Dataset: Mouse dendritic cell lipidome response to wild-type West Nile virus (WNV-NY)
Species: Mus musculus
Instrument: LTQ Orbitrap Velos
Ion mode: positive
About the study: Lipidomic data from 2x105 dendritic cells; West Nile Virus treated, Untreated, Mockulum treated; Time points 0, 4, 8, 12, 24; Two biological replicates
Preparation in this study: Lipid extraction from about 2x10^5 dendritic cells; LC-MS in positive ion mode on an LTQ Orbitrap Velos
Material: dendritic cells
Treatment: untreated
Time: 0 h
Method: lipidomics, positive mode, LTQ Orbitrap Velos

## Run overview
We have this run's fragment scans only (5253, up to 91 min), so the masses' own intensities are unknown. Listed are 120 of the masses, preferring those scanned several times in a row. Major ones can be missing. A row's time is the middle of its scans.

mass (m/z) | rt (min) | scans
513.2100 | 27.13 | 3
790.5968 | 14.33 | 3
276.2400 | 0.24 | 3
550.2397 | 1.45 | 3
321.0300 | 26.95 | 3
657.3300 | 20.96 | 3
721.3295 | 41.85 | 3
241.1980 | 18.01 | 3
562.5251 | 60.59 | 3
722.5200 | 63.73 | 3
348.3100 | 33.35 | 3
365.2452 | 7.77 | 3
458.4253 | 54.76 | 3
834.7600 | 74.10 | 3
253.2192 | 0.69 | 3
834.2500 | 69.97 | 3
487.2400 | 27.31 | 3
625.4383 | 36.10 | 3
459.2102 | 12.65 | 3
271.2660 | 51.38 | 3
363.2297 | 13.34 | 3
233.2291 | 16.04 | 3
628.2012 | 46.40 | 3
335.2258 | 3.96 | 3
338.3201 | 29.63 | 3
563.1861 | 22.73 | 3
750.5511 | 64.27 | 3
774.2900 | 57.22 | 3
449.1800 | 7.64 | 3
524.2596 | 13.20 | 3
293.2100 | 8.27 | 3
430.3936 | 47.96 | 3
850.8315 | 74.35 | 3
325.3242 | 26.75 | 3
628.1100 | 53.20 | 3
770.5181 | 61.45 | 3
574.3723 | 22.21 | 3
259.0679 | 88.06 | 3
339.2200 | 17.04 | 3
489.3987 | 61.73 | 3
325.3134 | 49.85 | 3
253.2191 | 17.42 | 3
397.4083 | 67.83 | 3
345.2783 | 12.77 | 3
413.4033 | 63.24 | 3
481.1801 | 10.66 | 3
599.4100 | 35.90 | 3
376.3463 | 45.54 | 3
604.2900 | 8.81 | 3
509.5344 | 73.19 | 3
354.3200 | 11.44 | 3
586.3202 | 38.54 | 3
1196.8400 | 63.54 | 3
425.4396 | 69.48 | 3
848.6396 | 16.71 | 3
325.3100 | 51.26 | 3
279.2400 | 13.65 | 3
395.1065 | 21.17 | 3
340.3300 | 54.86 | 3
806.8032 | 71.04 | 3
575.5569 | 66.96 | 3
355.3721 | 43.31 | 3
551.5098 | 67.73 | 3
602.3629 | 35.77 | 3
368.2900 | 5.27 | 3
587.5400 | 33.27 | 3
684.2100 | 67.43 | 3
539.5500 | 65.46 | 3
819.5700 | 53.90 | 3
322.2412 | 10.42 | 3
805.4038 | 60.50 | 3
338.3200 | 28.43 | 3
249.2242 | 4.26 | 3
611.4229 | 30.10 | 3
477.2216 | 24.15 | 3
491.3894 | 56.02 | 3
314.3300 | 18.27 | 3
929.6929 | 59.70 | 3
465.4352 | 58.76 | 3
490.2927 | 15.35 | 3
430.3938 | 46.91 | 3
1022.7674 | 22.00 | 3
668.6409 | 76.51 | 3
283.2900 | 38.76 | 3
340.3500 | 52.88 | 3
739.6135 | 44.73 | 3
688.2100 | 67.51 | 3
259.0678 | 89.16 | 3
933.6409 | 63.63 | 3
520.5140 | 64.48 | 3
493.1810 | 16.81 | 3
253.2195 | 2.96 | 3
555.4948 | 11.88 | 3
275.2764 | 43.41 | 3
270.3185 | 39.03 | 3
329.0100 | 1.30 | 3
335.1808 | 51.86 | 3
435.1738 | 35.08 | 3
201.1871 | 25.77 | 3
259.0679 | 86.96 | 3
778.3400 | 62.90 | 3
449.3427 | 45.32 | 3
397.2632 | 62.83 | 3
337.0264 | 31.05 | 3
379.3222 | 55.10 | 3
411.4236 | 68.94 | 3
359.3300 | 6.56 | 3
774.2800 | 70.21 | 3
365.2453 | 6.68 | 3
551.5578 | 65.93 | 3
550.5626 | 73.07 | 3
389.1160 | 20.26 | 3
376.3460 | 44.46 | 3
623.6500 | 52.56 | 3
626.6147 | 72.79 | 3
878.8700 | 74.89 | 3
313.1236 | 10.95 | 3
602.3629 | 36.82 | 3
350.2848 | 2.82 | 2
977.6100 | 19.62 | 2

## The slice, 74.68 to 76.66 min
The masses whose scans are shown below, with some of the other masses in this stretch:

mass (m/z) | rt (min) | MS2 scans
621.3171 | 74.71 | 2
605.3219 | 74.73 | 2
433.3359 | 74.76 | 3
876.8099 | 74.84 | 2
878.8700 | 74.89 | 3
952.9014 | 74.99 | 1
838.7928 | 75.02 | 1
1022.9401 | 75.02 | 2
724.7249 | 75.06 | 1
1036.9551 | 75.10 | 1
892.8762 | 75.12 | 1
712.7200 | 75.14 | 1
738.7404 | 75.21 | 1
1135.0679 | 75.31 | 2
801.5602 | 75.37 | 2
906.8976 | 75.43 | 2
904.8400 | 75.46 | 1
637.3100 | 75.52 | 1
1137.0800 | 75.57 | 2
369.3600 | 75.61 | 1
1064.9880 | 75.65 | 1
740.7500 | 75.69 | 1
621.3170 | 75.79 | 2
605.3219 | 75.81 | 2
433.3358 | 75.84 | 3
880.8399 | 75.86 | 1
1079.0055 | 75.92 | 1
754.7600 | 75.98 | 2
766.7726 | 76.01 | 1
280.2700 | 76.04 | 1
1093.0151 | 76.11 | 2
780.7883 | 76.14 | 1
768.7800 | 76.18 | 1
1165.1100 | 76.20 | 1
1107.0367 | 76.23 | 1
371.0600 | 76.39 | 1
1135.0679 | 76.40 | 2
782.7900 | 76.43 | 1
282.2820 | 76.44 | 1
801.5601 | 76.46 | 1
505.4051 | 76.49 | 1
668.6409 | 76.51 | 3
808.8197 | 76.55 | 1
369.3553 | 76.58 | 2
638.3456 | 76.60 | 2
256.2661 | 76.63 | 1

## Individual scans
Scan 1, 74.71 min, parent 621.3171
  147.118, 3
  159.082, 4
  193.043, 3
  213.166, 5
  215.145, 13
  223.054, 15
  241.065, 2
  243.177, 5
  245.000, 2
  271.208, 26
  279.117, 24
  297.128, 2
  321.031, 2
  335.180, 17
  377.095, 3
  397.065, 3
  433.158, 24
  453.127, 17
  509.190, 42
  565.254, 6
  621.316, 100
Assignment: C33H51O7P2+; most likely C33H50O7P2 as [M+H]+. No structure assigned. Class: Benzene and substituted derivatives.
Fragment ions: 147.118 C11H15+; 159.082 C11H11O+; 213.166 C16H21+; 215.145 C15H19O+; 223.054 C11H12O3P+; 241.065 C11H14O4P+; 243.177 C17H23O+; 245.000 C5H11O7P2+; 271.208 C19H27O+; 321.031 C11H15O7P2+; 377.095 C15H23O7P2+; 397.065 C17H19O7P2+; 433.158 C19H31O7P2+; 453.127 C21H27O7P2+; 509.190 C25H35O7P2+; 565.254 C29H43O7P2+; 621.316 C33H51O7P2+ precursor

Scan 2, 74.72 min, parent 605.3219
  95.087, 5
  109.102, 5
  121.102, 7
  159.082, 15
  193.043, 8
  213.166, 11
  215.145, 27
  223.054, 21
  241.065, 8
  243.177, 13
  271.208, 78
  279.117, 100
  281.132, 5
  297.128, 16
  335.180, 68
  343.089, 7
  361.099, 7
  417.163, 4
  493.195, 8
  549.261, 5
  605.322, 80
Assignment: [M+H]+ of C33H50O6P2: Bis (2,4-di-tert-butylphenyl) pentaerythritol diphosphite, CC(C)(C)c1ccc(OP2OCC3(CO2)COP(Oc2ccc(C(C)(C)C)cc2C(C)(C)C)OC3)c(C(C)(C)C)c1, or an isomer much like it. Class: Benzene and substituted derivatives.
Ranked candidates for C33H50O6P2 [M+H]+: 0.38 Bis (2,4-di-tert-butylphenyl) pentaerythritol diphosphite, CC(C)(C)c1ccc(OP2OCC3(CO2)COP(Oc2ccc(C(C)(C)C)cc2C(C)(C)C)OC3)c(C(C)(C)C)c1; 0.62 other
Fragment ions: 95.087 C7H11+; 109.102 C8H13+; 121.102 C9H13+; 159.082 C11H11O+; 213.166 C16H21+; 215.145 C15H19O+; 223.054 C11H12O3P+; 243.177 C17H23O+; 271.208 C19H27O+; 281.132 C15H22O3P+; 343.089 C15H21O5P2+; 361.099 C15H23O6P2+; 417.163 C19H31O6P2+; 493.195 C25H35O6P2+; 549.261 C29H43O6P2+; 605.322 C33H51O6P2+ precursor

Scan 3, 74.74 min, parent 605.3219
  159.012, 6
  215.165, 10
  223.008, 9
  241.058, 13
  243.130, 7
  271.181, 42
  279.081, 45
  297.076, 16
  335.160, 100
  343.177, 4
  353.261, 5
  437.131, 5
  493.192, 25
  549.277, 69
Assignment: Ion formula C33H51O6P2+; adduct and structure open. A better scan would help confirm this.

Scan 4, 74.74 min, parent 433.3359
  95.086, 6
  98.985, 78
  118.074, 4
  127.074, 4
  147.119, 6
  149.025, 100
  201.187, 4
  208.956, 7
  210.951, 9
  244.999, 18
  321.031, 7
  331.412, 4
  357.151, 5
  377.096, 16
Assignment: Fragments with one fitting formula: 147.119 C11H15+, 95.086 C7H11+. Formula: undetermined. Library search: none.

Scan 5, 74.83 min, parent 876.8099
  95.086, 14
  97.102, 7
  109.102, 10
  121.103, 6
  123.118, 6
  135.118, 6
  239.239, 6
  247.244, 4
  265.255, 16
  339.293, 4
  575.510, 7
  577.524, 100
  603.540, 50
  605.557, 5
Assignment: Lipid: TG 52:2 (C55H102O6, [M+NH4]+).
Fragment ions: 95.086 C7H11+; 97.102 C7H13+; 109.102 C8H13+; 121.103 C9H13+; 123.118 C9H15+; 135.118 C10H15+; 239.239 C16H31O+; 247.244 C18H31+; 265.255 C18H33O+; 339.293 C21H39O3+; 575.510 C37H67O4+; 577.524 C37H69O4+; 603.540 C39H71O4+; 605.557 C39H73O4+

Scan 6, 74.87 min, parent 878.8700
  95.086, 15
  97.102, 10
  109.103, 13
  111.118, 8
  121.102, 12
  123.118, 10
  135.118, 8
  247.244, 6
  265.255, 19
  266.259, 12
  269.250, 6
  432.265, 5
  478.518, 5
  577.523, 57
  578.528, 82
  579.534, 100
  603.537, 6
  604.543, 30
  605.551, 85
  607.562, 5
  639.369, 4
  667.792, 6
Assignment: Fragments with one fitting formula: 121.102 C9H13+, 111.118 C8H15+, 109.103 C8H13+, 97.102 C7H13+, 95.086 C7H11+. Formula: undetermined. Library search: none.

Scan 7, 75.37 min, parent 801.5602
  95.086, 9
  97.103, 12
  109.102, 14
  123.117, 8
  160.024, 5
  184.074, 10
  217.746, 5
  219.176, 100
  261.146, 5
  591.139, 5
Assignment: Fragments with one fitting formula: 97.103 C7H13+, 95.086 C7H11+. Formula: undetermined. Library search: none.

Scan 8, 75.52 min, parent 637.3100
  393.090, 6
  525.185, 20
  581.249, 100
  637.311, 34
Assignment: Precursor loses C4H8 to 581.249. Ranked ion formulas (unconfirmed): C27H50NaO15+ 0.34; C33H49O10S+ 0.19. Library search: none.

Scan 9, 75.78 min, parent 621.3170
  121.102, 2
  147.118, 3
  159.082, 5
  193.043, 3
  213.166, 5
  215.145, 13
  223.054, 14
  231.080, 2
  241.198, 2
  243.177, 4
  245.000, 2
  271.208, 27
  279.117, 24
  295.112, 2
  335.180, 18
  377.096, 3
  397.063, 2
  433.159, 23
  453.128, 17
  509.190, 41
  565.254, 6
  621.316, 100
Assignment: C33H51O7P2+; most likely C33H50O7P2 as [M+H]+. No structure assigned. Class: Benzene and substituted derivatives.
Fragment ions: 121.102 C9H13+; 147.118 C11H15+; 159.082 C11H11O+; 213.166 C16H21+; 215.145 C15H19O+; 223.054 C11H12O3P+; 231.080 C10H16O4P+; 241.198 C18H25+; 243.177 C17H23O+; 271.208 C19H27O+; 377.096 C15H23O7P2+; 397.063 C17H19O7P2+; 433.159 C19H31O7P2+; 453.128 C21H27O7P2+; 509.190 C25H35O7P2+; 565.254 C29H43O7P2+; 621.316 C33H51O7P2+ precursor

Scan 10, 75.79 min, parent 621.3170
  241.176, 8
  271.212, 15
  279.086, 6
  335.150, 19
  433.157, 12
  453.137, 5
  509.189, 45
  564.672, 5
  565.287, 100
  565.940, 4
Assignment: C33H51O7P2+; most likely C33H50O7P2 as [M+H]+. No structure assigned. Class: Benzene and substituted derivatives. A better scan would help confirm this.
Ranked candidates for C33H50O7P2 [M+H]+: 0.29 CC(C)(C)c1ccc(OP2OCC3(CO2)COP(=O)(Oc2ccc(C(C)(C)C)cc2C(C)(C)C)OC3)c(C(C)(C)C)c1; 0.03 CC(C)(C)c1ccc(OP2(=O)OCC3(CO2)COP(=O)(c2ccc(C(C)(C)C)cc2C(C)(C)C)OC3)c(C(C)(C)C)c1 (in silico); 0.68 other
Fragment ions: 433.157 C19H31O7P2+; 509.189 C25H35O7P2+; 565.287 C30H47O6P2+

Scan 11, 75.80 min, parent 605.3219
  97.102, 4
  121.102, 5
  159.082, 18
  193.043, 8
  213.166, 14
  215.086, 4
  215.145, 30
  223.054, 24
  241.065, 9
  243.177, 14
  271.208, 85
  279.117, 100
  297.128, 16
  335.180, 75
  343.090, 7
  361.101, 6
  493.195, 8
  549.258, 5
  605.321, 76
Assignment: [M+H]+ of C33H50O6P2: Bis (2,4-di-tert-butylphenyl) pentaerythritol diphosphite, CC(C)(C)c1ccc(OP2OCC3(CO2)COP(Oc2ccc(C(C)(C)C)cc2C(C)(C)C)OC3)c(C(C)(C)C)c1, or an isomer much like it. Class: Benzene and substituted derivatives.
Ranked candidates for C33H50O6P2 [M+H]+: 0.38 Bis (2,4-di-tert-butylphenyl) pentaerythritol diphosphite, CC(C)(C)c1ccc(OP2OCC3(CO2)COP(Oc2ccc(C(C)(C)C)cc2C(C)(C)C)OC3)c(C(C)(C)C)c1; 0.62 other
Fragment ions: 97.102 C7H13+; 121.102 C9H13+; 159.082 C11H11O+; 213.166 C16H21+; 215.086 C10H16O3P+; 215.145 C15H19O+; 223.054 C11H12O3P+; 243.177 C17H23O+; 271.208 C19H27O+; 343.090 C15H21O5P2+; 361.101 C15H23O6P2+; 493.195 C25H35O6P2+; 549.258 C29H43O6P2+; 605.321 C33H51O6P2+ precursor

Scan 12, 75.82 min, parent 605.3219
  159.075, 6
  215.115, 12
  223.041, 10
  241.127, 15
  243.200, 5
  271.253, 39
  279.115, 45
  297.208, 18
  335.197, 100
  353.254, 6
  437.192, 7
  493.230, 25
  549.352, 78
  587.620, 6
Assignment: [M+H]+ of C33H50O6P2, probably Bis (2,4-di-tert-butylphenyl) pentaerythritol diphosphite, CC(C)(C)c1ccc(OP2OCC3(CO2)COP(Oc2ccc(C(C)(C)C)cc2C(C)(C)C)OC3)c(C(C)(C)C)c1. Class: Benzene and substituted derivatives. A better scan would help confirm this.
Ranked candidates for C33H50O6P2 [M+H]+: 0.73 Bis (2,4-di-tert-butylphenyl) pentaerythritol diphosphite, CC(C)(C)c1ccc(OP2OCC3(CO2)COP(Oc2ccc(C(C)(C)C)cc2C(C)(C)C)OC3)c(C(C)(C)C)c1; 0.27 other
Fragment ions: 243.200 C14H27O3+; 279.115 C8H25O6P2+; 493.230 C26H39O5P2+

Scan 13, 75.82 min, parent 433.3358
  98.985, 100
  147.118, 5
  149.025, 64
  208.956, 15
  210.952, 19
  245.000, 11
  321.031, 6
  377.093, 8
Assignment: Ion formula probably C27H45O4+. Much of the strong signal is not assigned to this ion.

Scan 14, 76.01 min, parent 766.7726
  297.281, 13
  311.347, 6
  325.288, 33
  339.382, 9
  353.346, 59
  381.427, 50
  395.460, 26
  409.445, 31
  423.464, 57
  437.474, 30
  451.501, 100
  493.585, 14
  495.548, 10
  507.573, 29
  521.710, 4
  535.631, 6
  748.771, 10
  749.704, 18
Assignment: Ion formula probably C49H100NO4+.

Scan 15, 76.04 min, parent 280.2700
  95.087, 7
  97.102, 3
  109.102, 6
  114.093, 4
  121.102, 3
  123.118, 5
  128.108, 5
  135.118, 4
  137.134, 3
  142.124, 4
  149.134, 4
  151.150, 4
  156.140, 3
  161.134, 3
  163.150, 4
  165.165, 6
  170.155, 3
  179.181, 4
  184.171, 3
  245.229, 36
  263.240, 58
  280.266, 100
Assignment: Formula: undetermined. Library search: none.

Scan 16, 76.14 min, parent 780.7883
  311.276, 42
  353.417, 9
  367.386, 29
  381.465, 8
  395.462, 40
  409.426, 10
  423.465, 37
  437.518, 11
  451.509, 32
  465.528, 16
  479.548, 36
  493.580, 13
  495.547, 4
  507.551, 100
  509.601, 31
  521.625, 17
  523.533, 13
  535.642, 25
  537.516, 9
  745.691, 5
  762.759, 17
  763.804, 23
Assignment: Ion formula probably C50H102NO4+. A better scan would help confirm this.
Fragment ions: 311.276 C23H35+; 353.417 C25H53+; 507.551 C35H71O+

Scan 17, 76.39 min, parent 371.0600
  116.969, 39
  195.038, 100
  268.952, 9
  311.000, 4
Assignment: Likely metal adduct ion.

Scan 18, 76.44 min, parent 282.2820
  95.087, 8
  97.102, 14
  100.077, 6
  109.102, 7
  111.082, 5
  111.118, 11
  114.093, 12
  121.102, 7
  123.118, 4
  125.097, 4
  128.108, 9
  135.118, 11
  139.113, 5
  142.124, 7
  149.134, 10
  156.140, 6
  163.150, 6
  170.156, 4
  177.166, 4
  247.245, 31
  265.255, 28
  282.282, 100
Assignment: A weak lead: FA 18:1 amide, C18H35NO, [M+H]+.
Fragment ions: 95.087 C7H11+; 97.102 C7H13+; 100.077 C5H10NO+; 109.102 C8H13+; 111.082 C7H11O+; 111.118 C8H15+; 114.093 C6H12NO+; 121.102 C9H13+; 123.118 C9H15+; 125.097 C8H13O+; 128.108 C7H14NO+; 135.118 C10H15+; 139.113 C9H15O+; 142.124 C8H16NO+; 149.134 C11H17+; 156.140 C9H18NO+; 170.156 C10H20NO+; 247.245 C18H31+; 265.255 C18H33O+; 282.282 C18H36NO+ precursor

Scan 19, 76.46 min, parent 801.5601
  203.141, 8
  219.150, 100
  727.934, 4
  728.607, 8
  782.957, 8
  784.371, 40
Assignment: [M+NH4]+ of C48H69N3O6; probably Irganox 3114, CC(C)(C)c1cc(Cn2c(=O)n(Cc3cc(C(C)(C)C)c(O)c(C(C)(C)C)c3)c(=O)n(Cc3cc(C(C)(C)C)c(O)c(C(C)(C)C)c3)c2=O)cc(C(C)(C)C)c1O or a near isomer. A better scan would help confirm this.
Ranked candidates for C48H69N3O6 [M+NH4]+: 0.38 Irganox 3114, CC(C)(C)c1cc(Cn2c(=O)n(Cc3cc(C(C)(C)C)c(O)c(C(C)(C)C)c3)c(=O)n(Cc3cc(C(C)(C)C)c(O)c(C(C)(C)C)c3)c2=O)cc(C(C)(C)C)c1O; 0.62 other
Fragment ions: 203.141 C9H19N2O3+; 219.150 C13H19N2O+

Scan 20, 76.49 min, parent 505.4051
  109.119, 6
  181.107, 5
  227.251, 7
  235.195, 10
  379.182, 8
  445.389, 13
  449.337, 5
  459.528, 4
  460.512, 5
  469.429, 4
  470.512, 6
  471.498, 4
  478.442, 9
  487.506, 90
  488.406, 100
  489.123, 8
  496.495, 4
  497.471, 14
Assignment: Ion formula probably C30H53N2O4+. A better scan would help confirm this.

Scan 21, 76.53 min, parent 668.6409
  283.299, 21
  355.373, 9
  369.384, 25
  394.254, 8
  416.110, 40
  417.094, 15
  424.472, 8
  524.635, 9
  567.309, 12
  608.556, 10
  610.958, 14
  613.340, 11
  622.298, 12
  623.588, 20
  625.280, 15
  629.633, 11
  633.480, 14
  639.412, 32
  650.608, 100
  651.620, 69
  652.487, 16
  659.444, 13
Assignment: Ion formula probably C45H82NO2+.

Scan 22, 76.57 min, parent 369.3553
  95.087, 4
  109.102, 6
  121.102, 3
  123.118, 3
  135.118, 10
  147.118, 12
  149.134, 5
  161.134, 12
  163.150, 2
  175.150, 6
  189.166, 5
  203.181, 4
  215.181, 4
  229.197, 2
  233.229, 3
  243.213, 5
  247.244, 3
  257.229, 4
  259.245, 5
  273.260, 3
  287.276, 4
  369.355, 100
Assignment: C27H45+; most likely C27H48O2 as [M+H-2H2O]+. No structure assigned. Class: Steroids and steroid derivatives.
Ranked candidates for C27H48O2 [M+H-2H2O]+: 0.13 5-beta-cholestan-3-beta,6-beta-diol, CC(C)CCCC(C)C1CCC2C3CC(O)C4CC(O)CCC4(C)C3CCC12C; 0.06 CC(C)CCCC(C)C1CCC2C3CCC4CC(O)CC(O)C4(C)C3CCC12C; 0.05 5beta-cholestane-3alpha,7alpha-diol, CC(C)CCCC(C)C1CCC2C3C(O)CC4CC(O)CCC4(C)C3CCC12C; 0.05 5alpha-Hydroxycholesterol, CC(C)CCCC(C)C1CCC2C3CCC4(O)CC(O)CCC4(C)C3CCC12C; 0.71 other
Fragment ions: 95.087 C7H11+; 109.102 C8H13+; 121.102 C9H13+; 123.118 C9H15+; 135.118 C10H15+; 147.118 C11H15+; 149.134 C11H17+; 161.134 C12H17+; 163.150 C12H19+; 175.150 C13H19+; 189.166 C14H21+; 203.181 C15H23+; 215.181 C16H23+; 229.197 C17H25+; 233.229 C17H29+; 243.213 C18H27+; 247.244 C18H31+; 257.229 C19H29+; 259.245 C19H31+; 273.260 C20H33+; 287.276 C21H35+; 369.355 C27H45+ precursor

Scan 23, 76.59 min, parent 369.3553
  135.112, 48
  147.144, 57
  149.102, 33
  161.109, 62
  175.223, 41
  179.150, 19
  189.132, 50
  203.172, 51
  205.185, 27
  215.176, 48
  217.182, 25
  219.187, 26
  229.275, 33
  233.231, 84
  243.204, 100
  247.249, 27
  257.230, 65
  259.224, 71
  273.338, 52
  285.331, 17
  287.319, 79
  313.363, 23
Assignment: Ion formula C27H45+; adduct and structure open. A better scan would help confirm this. Much of the strong signal is not assigned to this ion.

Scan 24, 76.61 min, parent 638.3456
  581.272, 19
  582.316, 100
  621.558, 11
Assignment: Ranked ion formulas (unconfirmed): C30H56NO9S2+ 0.08. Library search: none.

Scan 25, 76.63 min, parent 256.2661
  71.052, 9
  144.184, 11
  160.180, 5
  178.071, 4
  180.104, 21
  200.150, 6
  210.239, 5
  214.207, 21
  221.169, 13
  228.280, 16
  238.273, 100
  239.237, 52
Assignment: Ion formula probably C16H34NO+. A better scan would help confirm this. Much of the strong signal is not assigned to this ion.

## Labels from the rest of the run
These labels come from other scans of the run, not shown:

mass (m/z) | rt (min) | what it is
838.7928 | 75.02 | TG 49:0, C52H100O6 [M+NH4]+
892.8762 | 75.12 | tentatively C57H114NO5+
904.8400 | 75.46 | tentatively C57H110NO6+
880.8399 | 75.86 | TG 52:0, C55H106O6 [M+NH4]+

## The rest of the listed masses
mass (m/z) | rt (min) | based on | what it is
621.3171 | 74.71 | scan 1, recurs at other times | probably C33H50O7P2 [M+H]+ (perhaps background, or a peak's tail)
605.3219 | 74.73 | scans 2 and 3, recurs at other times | Bis (2,4-di-tert-butylphenyl) pentaerythritol diphosphite or an isomer, C33H50O6P2 [M+H]+, usually a lab contaminant (perhaps background, or a peak's tail)
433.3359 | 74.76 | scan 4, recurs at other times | unknown (perhaps background, or a peak's tail)
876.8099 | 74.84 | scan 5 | TG 52:2, C55H102O6 [M+NH4]+
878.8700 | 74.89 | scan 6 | unknown
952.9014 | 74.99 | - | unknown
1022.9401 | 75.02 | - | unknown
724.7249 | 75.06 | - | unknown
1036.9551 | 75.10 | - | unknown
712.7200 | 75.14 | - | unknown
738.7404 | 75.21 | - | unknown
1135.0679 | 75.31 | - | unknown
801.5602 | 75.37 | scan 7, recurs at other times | unknown (perhaps background, or a peak's tail)
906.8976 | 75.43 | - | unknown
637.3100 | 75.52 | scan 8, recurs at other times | unknown (perhaps background, or a peak's tail)
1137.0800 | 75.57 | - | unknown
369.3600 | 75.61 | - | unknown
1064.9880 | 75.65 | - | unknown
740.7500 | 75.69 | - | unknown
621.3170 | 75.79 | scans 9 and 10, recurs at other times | probably C33H50O7P2 [M+H]+ (perhaps background, or a peak's tail)
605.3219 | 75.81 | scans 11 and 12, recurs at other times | Bis (2,4-di-tert-butylphenyl) pentaerythritol diphosphite or an isomer, C33H50O6P2 [M+H]+, usually a lab contaminant (perhaps background, or a peak's tail)
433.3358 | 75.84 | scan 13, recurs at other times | tentatively C27H45O4+ (the spectrum may be mixed) (perhaps background, or a peak's tail)
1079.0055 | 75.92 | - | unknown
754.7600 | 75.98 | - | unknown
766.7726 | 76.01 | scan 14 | tentatively C49H100NO4+
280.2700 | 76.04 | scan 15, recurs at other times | unknown (perhaps background, or a peak's tail)
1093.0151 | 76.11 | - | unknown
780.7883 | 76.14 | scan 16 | tentatively C50H102NO4+
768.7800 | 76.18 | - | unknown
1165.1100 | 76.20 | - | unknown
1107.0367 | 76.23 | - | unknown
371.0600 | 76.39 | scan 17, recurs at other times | probably a metal adduct ion (perhaps background, or a peak's tail)
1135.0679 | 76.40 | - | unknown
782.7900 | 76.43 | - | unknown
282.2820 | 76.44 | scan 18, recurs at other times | tentatively FA 18:1 amide, C18H35NO [M+H]+, usually a lab contaminant (perhaps background, or a peak's tail)
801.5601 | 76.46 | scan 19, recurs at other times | likely Irganox 3114 or an isomer, C48H69N3O6 [M+NH4]+, usually a lab contaminant (perhaps background, or a peak's tail)
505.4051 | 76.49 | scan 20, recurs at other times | tentatively C30H53N2O4+ (perhaps background, or a peak's tail)
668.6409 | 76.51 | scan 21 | tentatively C45H82NO2+
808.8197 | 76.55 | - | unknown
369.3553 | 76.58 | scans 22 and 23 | probably C27H48O2 [M+H-2H2O]+
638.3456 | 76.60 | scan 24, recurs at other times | unknown (perhaps background, or a peak's tail)
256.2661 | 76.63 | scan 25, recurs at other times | tentatively C16H34NO+ (the spectrum may be mixed) (perhaps background, or a peak's tail)